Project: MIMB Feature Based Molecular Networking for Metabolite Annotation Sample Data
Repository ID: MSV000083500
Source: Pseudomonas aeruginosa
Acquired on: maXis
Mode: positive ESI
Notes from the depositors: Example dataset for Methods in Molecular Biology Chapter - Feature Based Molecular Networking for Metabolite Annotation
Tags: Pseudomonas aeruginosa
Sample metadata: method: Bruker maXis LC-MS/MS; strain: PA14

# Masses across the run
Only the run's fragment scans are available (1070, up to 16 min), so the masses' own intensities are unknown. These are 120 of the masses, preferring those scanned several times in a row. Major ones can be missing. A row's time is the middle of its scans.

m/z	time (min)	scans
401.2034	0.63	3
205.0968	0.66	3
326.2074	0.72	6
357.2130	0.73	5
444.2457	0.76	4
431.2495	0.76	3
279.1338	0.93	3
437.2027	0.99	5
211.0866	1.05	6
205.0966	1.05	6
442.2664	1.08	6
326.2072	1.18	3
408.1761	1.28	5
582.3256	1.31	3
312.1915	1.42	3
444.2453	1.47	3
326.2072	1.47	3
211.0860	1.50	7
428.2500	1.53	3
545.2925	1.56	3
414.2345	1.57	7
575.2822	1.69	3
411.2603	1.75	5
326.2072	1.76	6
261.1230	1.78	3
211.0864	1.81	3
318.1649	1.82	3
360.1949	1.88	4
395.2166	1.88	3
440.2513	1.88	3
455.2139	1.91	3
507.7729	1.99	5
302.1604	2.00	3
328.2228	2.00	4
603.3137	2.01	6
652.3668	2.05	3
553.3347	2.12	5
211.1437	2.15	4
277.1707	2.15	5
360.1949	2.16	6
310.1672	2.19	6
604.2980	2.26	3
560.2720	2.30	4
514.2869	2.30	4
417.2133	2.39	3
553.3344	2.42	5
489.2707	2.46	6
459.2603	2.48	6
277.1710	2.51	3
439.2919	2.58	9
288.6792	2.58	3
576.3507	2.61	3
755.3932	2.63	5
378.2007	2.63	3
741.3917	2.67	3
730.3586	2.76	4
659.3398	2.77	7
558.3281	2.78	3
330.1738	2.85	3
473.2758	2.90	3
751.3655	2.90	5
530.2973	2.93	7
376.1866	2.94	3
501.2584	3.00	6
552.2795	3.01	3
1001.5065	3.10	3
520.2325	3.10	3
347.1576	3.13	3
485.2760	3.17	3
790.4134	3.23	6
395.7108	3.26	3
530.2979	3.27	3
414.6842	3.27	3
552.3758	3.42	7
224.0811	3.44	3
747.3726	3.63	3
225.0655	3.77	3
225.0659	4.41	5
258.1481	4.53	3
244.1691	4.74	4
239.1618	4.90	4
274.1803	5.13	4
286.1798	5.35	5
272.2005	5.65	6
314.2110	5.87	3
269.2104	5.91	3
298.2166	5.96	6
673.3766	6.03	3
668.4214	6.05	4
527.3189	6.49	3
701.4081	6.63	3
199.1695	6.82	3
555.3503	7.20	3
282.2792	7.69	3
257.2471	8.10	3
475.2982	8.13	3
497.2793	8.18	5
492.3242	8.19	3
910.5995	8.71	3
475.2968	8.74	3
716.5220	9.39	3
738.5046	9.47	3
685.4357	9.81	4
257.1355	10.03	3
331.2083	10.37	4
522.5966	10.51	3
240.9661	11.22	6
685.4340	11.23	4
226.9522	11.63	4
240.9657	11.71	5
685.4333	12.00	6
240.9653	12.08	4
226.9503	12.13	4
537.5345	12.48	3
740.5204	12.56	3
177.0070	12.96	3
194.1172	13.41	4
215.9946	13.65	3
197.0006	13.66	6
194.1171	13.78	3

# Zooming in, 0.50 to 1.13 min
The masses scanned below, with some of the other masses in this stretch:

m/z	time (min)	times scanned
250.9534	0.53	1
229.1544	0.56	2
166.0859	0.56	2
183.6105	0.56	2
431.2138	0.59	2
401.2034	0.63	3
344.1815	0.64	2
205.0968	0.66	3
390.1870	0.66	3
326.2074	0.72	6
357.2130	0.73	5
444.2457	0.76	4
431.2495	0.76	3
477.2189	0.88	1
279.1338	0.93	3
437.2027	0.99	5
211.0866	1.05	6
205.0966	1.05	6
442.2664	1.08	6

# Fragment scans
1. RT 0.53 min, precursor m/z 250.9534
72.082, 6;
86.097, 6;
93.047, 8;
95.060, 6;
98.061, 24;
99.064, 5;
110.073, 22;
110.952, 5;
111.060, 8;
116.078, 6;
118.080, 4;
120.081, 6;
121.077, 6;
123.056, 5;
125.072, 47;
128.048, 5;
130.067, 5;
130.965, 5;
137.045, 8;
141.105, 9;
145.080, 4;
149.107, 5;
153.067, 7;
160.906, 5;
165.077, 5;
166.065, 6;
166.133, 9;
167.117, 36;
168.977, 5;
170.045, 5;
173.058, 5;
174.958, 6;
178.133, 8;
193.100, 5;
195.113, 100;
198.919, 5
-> Formula: undetermined. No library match.

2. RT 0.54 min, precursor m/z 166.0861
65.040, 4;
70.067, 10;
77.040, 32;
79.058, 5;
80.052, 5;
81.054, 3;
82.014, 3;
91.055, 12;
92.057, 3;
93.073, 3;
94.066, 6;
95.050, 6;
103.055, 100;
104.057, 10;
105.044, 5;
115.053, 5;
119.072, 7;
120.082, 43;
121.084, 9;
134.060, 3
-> Precursor loses CH2O2 to 120.082, C2H5NO2 to 91.055. Fragments with one fitting formula: 103.055 C8H7+, 95.050 C6H7O+, 94.066 C6H8N+. Formula: undetermined. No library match.

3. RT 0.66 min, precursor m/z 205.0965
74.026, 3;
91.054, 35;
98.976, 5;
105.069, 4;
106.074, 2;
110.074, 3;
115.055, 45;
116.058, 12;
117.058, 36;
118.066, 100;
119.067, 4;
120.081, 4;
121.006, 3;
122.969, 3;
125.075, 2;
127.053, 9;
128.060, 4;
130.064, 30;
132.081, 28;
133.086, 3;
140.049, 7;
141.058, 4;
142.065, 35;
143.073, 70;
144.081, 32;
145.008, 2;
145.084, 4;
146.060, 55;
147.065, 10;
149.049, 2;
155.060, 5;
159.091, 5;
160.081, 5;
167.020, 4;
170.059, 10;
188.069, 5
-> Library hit: Tryptophan; C11H12N2O2; [M+H]+; NC(Cc1c[nH]c2ccccc12)C(=O)O. Stereochemistry is not determined.
Peaks: 159.091 C10H11N2+ tryptophan immonium; 155.060 C10H7N2+; 146.060 C9H8NO+ loss of C2H5NO; 144.081 C10H10N+ loss of CH3NO2; 143.073 C10H9N+•; 142.065 C10H8N+ loss of CH5NO2; 140.049 C10H6N+; 132.081 C9H10N+ (*Cc1c[nH]c2ccccc12); 127.053 C10H7+ loss of CH6N2O2; 118.066 C8H8N+ (*c1c[nH]c2ccccc12); 117.058 C8H7N+•; 115.055 C9H7+ loss of C2H6N2O2; 91.054 C7H7+

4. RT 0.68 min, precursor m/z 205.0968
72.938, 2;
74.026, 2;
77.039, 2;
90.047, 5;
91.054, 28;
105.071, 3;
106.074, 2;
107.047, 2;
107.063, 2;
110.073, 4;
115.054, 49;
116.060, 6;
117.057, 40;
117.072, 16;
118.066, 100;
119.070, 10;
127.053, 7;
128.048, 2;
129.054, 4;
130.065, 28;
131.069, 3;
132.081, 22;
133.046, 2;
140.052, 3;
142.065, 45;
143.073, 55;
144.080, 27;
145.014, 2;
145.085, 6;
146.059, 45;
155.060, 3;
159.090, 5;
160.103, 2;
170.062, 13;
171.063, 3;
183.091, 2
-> [M+H]+, C11H12N2O2, NC(Cc1c[nH]c2ccccc12)C(=O)O, Tryptophan [level 2] No standard was run, so an isomer is possible.
Peaks: 155.060 C10H7N2+; 146.059 C9H8NO+ loss of C2H5NO; 143.073 C10H9N+•; 142.065 C10H8N+ loss of CH5NO2; 132.081 C9H10N+ (*Cc1c[nH]c2ccccc12); 130.065 C9H8N+ indolylmethyl (quinolinium); 118.066 C8H8N+ (*c1c[nH]c2ccccc12); 117.057 C8H7N+•; 115.054 C9H7+ loss of C2H6N2O2; 105.071 C8H9+; 91.054 C7H7+

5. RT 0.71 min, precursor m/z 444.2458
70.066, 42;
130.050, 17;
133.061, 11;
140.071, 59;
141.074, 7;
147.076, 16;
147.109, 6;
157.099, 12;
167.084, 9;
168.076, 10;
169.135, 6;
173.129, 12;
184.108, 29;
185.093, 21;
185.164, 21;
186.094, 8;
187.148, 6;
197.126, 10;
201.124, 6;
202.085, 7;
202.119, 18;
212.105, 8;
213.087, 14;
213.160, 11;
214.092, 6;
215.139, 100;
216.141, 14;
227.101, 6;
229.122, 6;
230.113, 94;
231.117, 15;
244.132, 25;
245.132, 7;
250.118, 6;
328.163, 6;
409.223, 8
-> Ion C19H34N5O7+, likely [M+H]+ of C19H33N5O7; structure open. Likely class: Carboxylic acids and derivatives.
Structure candidates for C19H33N5O7 [M+H]+, most likely first: CC(C)C(NC(=O)C1CCCN1C(=O)C(NC(=O)C(N)CCC(N)=O)C(C)O)C(=O)O (in silico) 0.16; none of these 0.84
Peaks: 328.163 C13H22N5O5+; 250.118 C12H16N3O3+; 230.113 C9H16N3O4+; 229.122 C15H17O2+; 215.139 C10H19N2O3+; 213.160 C11H21N2O2+; 213.087 C9H13N2O4+; 202.119 C8H16N3O3+; 201.124 C9H17N2O3+; 187.148 C14H19+; 185.164 C10H21N2O+; 185.093 C8H13N2O3+; 184.108 C8H14N3O2+; 173.129 C8H17N2O2+; 140.071 C7H10NO2+; 133.061 C4H9N2O3+; 130.050 C5H8NO3+

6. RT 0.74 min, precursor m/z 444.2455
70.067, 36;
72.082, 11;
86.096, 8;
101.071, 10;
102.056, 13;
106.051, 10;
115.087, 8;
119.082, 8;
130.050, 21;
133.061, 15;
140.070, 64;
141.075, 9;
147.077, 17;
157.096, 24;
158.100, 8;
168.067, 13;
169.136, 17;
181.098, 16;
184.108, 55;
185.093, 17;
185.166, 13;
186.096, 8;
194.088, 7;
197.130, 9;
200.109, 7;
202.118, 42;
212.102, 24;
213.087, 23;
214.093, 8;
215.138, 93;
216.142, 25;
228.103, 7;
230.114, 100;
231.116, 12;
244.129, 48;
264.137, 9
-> Ion C19H34N5O7+, likely [M+H]+ of C19H33N5O7; structure open. Likely class: Carboxylic acids and derivatives.
Structure candidates for C19H33N5O7 [M+H]+, most likely first: CC(C)C(NC(=O)C1CCCN1C(=O)C(NC(=O)C(N)CCC(N)=O)C(C)O)C(=O)O (in silico) 0.16; none of these 0.84
Peaks: 244.129 C10H18N3O4+; 230.114 C9H16N3O4+; 228.103 C14H14NO2+; 213.087 C9H13N2O4+; 212.102 C9H14N3O3+; 202.118 C8H16N3O3+; 185.166 C10H21N2O+; 185.093 C8H13N2O3+; 184.108 C8H14N3O2+; 181.098 C9H13N2O2+; 168.067 C11H8N2+•; 147.077 C5H11N2O3+; 140.070 C7H10NO2+; 133.061 C4H9N2O3+; 130.050 C5H8NO3+; 119.082 C4H11N2O2+; 115.087 C5H11N2O+; 106.051 C3H8NO3+; 102.056 C4H8NO2+; 101.071 C4H9N2O+; 86.096 C5H12N+

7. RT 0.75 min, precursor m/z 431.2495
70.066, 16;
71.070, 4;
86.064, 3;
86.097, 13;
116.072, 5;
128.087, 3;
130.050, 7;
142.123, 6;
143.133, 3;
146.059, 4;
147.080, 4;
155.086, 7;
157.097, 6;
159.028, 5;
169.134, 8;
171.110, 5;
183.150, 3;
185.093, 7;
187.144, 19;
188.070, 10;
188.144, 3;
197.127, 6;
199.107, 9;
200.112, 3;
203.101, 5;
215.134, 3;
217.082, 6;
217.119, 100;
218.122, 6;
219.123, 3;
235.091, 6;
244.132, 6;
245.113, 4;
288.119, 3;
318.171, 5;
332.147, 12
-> Ion C19H35N4O7+, likely [M+H]+ of C19H34N4O7; structure open.
Peaks: 332.147 C13H22N3O7+ loss of C6H13N; 318.171 C18H24NO4+; 217.119 C9H17N2O4+; 217.082 C8H13N2O5+; 199.107 C9H15N2O3+; 197.127 C10H17N2O2+; 188.070 C11H10NO2+; 187.144 C9H19N2O2+; 185.093 C8H13N2O3+; 169.134 C9H17N2O+; 159.028 C6H7O5+; 157.097 C7H13N2O2+; 155.086 C12H11+; 142.123 C8H16NO+; 130.050 C5H8NO3+; 86.097 C5H12N+; 70.066 C4H8N+

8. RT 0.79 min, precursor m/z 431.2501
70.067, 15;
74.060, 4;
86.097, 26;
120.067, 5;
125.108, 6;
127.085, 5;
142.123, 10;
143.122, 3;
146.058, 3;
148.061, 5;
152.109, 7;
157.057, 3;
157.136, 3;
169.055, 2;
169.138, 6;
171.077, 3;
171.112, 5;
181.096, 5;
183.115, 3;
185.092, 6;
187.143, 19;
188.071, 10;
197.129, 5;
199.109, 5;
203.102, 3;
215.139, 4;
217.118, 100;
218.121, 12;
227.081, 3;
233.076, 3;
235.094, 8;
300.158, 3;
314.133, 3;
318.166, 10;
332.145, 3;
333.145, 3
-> Ion C19H35N4O7+, likely [M+H]+ of C19H34N4O7; structure open.
Structure candidates for C19H34N4O7 [M+H]+, most likely first: CC(C)CC(N)C(=O)NC(C(=O)N1CCCC1C(=O)NC(C(=O)O)C(C)O)C(C)O (in silico) 0.06; CCC(C)C(N)C(=O)NC(C(=O)N1CCCC1C(=O)NC(C(=O)O)C(C)O)C(C)O (in silico) 0.05; none of these 0.89
Peaks: 318.166 C13H24N3O6+; 235.094 C8H15N2O6+; 217.118 C9H17N2O4+; 199.109 C9H15N2O3+; 197.129 C10H17N2O2+; 188.071 C11H10NO2+; 187.143 C9H19N2O2+; 185.092 C8H13N2O3+; 148.061 C5H10NO4+; 142.123 C8H16NO+; 125.108 C7H13N2+; 120.067 C4H10NO3+; 86.097 C5H12N+

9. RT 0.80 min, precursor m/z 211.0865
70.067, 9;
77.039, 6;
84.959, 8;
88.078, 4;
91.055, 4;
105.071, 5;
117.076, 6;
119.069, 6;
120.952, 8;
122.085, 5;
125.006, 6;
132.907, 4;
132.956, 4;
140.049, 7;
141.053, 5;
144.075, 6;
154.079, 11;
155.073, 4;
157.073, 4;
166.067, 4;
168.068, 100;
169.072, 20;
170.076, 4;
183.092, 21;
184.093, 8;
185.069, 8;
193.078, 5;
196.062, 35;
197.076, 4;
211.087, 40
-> Ion C13H11N2O+, likely [M+H]+ of C13H10N2O; structure open.
Structure candidates, most likely first: Pyocyanin, C[n+]1c2ccccc2nc2c([O-])cccc21 as [M+H]+ 0.10; C[n+]1c2ccccc2nc2cc(O)ccc21 as [M]+ 0.05; none of these 0.85
Peaks: 211.087 C13H11N2O+ precursor; 183.092 C12H11N2+ loss of CO; 168.068 C11H8N2+•; 154.079 C12H10+•; 140.049 C10H6N+ loss of C3H5NO; 91.055 C7H7+; 77.039 C6H5+

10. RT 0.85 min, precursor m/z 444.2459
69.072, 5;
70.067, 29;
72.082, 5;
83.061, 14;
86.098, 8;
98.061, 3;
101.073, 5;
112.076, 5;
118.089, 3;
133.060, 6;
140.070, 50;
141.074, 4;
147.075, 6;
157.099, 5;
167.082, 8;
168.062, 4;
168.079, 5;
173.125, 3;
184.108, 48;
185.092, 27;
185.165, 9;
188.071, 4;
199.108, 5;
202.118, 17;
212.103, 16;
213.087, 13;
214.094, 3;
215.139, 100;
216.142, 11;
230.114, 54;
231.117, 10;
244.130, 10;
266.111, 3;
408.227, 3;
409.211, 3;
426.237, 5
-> Ion C19H34N5O7+, likely [M+H]+ of C19H33N5O7; structure open.
Structure candidates for C19H33N5O7 [M+H]+, most likely first: CC(C)C(NC(=O)C1CCCN1C(=O)C(NC(=O)C(N)CCC(N)=O)C(C)O)C(=O)O (in silico) 0.16; none of these 0.84
Peaks: 426.237 C19H32N5O6+ loss of H2O; 244.130 C10H18N3O4+; 230.114 C9H16N3O4+; 215.139 C10H19N2O3+; 213.087 C9H13N2O4+; 212.103 C9H14N3O3+; 202.118 C8H16N3O3+; 199.108 C9H15N2O3+; 185.165 C10H21N2O+; 185.092 C8H13N2O3+; 184.108 C8H14N3O2+; 167.082 C8H11N2O2+; 140.070 C7H10NO2+; 133.060 C4H9N2O3+; 112.076 C6H10NO+; 83.061 C4H7N2+; 72.082 C4H10N+

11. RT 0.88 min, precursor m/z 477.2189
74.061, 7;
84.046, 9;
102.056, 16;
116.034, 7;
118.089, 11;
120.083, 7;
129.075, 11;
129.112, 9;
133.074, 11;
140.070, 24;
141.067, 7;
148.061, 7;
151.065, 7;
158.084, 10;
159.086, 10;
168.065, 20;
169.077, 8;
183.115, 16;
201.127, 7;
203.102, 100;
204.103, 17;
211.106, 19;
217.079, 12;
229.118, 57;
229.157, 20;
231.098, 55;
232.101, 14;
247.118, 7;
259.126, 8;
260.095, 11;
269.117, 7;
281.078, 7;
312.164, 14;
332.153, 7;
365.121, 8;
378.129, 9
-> Ion C19H33N4O10+, likely [M+H]+ of C19H32N4O10; structure open. A better scan would help confirm this.
Structure candidates for C19H32N4O10 [M+H]+, most likely first: CC(C)C(NC(=O)C(CCC(=O)O)NC(=O)C(CCC(=O)O)NC(=O)C(N)C(C)O)C(=O)O (in silico) 0.12; none of these 0.88
Peaks: 378.129 C17H20N3O7+; 365.121 C13H21N2O10+; 312.164 C12H26NO8+; 269.117 C17H17O3+; 259.126 C6H19N4O7+; 231.098 C9H15N2O5+; 229.157 C14H19N3+•; 229.118 C10H17N2O4+; 203.102 C8H15N2O4+; 201.127 C14H17O+; 168.065 C8H10NO3+; 158.084 C10H10N2+•; 148.061 C5H10NO4+; 141.067 C6H9N2O2+; 140.070 C7H10NO2+; 116.034 C4H6NO3+; 102.056 C4H8NO2+

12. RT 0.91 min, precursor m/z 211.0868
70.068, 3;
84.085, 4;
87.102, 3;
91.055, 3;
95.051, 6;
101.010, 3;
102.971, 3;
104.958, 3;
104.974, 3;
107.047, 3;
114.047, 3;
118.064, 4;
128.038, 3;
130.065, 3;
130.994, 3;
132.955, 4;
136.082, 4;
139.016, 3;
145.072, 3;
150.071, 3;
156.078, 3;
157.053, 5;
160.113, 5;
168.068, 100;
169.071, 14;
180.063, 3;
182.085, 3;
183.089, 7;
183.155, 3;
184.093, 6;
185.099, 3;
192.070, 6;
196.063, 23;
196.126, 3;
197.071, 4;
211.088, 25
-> Ion C13H11N2O+, likely [M+H]+ of C13H10N2O; structure open. A better scan would help confirm this.
Structure candidates, most likely first: Pyocyanin, C[n+]1c2ccccc2nc2c([O-])cccc21 as [M+H]+ 0.09; C[n+]1c2ccccc2nc2cc(O)ccc21 as [M]+ 0.05; none of these 0.86
Peaks: 211.088 C13H11N2O+ precursor; 197.071 C12H9N2O+ loss of CH2; 196.063 C12H8N2O+•; 168.068 C11H8N2+•

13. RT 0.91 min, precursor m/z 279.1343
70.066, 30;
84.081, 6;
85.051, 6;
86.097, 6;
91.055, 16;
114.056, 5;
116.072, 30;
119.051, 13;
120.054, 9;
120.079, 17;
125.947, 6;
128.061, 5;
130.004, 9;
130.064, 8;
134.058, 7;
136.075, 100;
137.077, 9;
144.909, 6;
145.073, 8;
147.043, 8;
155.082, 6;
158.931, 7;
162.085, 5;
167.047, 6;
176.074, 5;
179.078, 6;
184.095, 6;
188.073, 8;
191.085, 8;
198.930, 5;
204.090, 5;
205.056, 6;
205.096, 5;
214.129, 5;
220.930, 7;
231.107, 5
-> Tentatively tyrosyl-proline, NC(Cc1ccc(O)cc1)C(=O)N1CCCC1C(=O)O or a related isomer (C14H18N2O4, [M+H]+).
Structure candidates for C14H18N2O4 [M+H]+, most likely first: tyrosyl-proline, NC(Cc1ccc(O)cc1)C(=O)N1CCCC1C(=O)O 0.42; NC(Cc1cccc(O)c1)C(=O)N1CCCC1C(=O)O (in silico) 0.03; none of these 0.55
Peaks: 205.096 C11H13N2O2+ loss of C3H6O2; 155.082 C7H11N2O2+; 147.043 C9H7O2+; 136.075 C8H10NO+; 116.072 C5H10NO2+; 91.055 C7H7+; 86.097 C5H12N+; 84.081 C5H10N+; 70.066 C4H8N+

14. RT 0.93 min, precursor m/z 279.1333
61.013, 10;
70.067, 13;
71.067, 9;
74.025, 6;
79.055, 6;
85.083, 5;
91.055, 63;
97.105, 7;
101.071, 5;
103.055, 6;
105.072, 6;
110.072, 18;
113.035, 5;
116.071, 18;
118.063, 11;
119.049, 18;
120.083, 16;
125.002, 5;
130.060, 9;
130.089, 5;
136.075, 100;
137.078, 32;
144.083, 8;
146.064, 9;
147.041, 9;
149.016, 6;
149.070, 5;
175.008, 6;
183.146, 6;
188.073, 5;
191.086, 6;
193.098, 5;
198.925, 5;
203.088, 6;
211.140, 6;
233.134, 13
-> Ion C14H19N2O4+, likely [M+H]+ of C14H18N2O4; structure open.
Peaks: 193.098 C10H13N2O2+ loss of C4H6O2; 149.070 C8H9N2O+; 136.075 C8H10NO+; 119.049 C8H7O+; 116.071 C5H10NO2+; 113.035 C4H5N2O2+; 103.055 C8H7+; 101.071 C4H9N2O+; 91.055 C7H7+; 79.055 C6H7+; 74.025 C2H4NO2+

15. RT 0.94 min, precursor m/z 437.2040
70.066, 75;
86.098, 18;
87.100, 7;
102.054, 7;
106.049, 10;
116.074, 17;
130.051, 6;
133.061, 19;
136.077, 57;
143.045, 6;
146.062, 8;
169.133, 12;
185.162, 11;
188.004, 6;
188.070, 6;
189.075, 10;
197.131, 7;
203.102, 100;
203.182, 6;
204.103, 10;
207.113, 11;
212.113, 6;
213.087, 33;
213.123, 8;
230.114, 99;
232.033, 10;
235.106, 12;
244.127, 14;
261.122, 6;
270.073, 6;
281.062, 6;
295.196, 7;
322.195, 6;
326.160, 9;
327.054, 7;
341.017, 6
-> Ion C20H29N4O7+, likely [M+H]+ of C20H28N4O7; structure open. Likely class: Polypeptides. A better scan would help confirm this.
Peaks: 326.160 C16H24NO6+; 270.073 C10H12N3O6+; 232.033 C7H8N2O7+•; 230.114 C9H16N3O4+; 213.123 C10H17N2O3+; 213.087 C9H13N2O4+; 212.113 C7H18NO6+; 207.113 C11H15N2O2+; 203.102 C8H15N2O4+; 188.070 C11H10NO2+; 169.133 C9H17N2O+; 143.045 C5H7N2O3+; 136.077 C8H10NO+; 133.061 C4H9N2O3+; 106.049 C3H8NO3+; 70.066 C4H8N+

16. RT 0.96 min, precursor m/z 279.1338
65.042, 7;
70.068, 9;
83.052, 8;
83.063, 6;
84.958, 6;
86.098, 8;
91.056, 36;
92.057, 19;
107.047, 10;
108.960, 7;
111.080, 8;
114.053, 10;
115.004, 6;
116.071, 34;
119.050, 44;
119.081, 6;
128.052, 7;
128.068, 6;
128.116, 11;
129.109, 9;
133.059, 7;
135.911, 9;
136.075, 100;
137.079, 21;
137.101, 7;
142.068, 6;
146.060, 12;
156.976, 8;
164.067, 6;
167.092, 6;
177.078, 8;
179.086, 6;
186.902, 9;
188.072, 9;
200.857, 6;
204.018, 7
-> Ion C14H19N2O4+, likely [M+H]+ of C14H18N2O4; structure open.
Peaks: 188.072 C11H10NO2+ loss of C3H9NO2; 146.060 C9H8NO+; 136.075 C8H10NO+; 119.081 C4H11N2O2+; 119.050 C8H7O+; 116.071 C5H10NO2+; 115.004 C4H3O4+; 111.080 C7H11O+

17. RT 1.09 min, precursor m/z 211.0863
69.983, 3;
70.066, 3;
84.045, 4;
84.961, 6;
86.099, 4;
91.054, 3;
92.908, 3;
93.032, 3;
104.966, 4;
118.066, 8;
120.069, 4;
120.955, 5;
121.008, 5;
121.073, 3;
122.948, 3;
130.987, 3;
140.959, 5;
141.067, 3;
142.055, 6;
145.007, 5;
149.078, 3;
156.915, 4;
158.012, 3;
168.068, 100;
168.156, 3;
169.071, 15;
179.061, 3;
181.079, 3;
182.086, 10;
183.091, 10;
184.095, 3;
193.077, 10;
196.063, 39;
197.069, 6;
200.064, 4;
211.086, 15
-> Ion C13H11N2O+, likely [M+H]+ of C13H10N2O; structure open.
Structure candidates, most likely first: C[n+]1c2ccccc2nc2cc(O)ccc21 as [M]+ 0.05; 1-Methoxyphenazine, COc1cccc2nc3ccccc3nc12 as [M+H]+ 0.04; Pyocyanin, C[n+]1c2ccccc2nc2c([O-])cccc21 as [M+H]+ 0.04; none of these 0.87
Peaks: 211.086 C13H11N2O+ precursor; 196.063 C12H8N2O+•; 193.077 C13H9N2+ loss of H2O; 183.091 C12H11N2+ loss of CO; 168.068 C11H8N2+•; 118.066 C8H8N+ loss of C5H3NO

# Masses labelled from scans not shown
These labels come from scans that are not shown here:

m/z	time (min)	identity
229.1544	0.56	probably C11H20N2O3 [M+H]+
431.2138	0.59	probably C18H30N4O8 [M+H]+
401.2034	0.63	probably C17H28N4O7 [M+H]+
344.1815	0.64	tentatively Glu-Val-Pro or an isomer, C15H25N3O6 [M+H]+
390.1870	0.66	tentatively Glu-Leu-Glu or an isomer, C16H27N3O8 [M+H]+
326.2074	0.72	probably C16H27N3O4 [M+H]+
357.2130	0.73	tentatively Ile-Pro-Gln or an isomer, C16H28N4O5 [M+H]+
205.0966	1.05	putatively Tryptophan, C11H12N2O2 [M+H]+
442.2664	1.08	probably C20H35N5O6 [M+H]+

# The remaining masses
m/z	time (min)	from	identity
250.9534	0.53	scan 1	unassigned
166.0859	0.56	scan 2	unassigned
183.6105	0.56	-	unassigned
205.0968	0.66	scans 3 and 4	putatively Tryptophan, C11H12N2O2 [M+H]+
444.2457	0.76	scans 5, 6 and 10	probably C19H33N5O7 [M+H]+
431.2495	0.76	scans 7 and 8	probably C19H34N4O7 [M+H]+
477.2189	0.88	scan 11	probably C19H32N4O10 [M+H]+
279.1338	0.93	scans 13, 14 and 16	tentatively tyrosyl-proline or an isomer, C14H18N2O4 [M+H]+
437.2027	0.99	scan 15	probably C20H28N4O7 [M+H]+
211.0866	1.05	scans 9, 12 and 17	probably C13H10N2O [M+H]+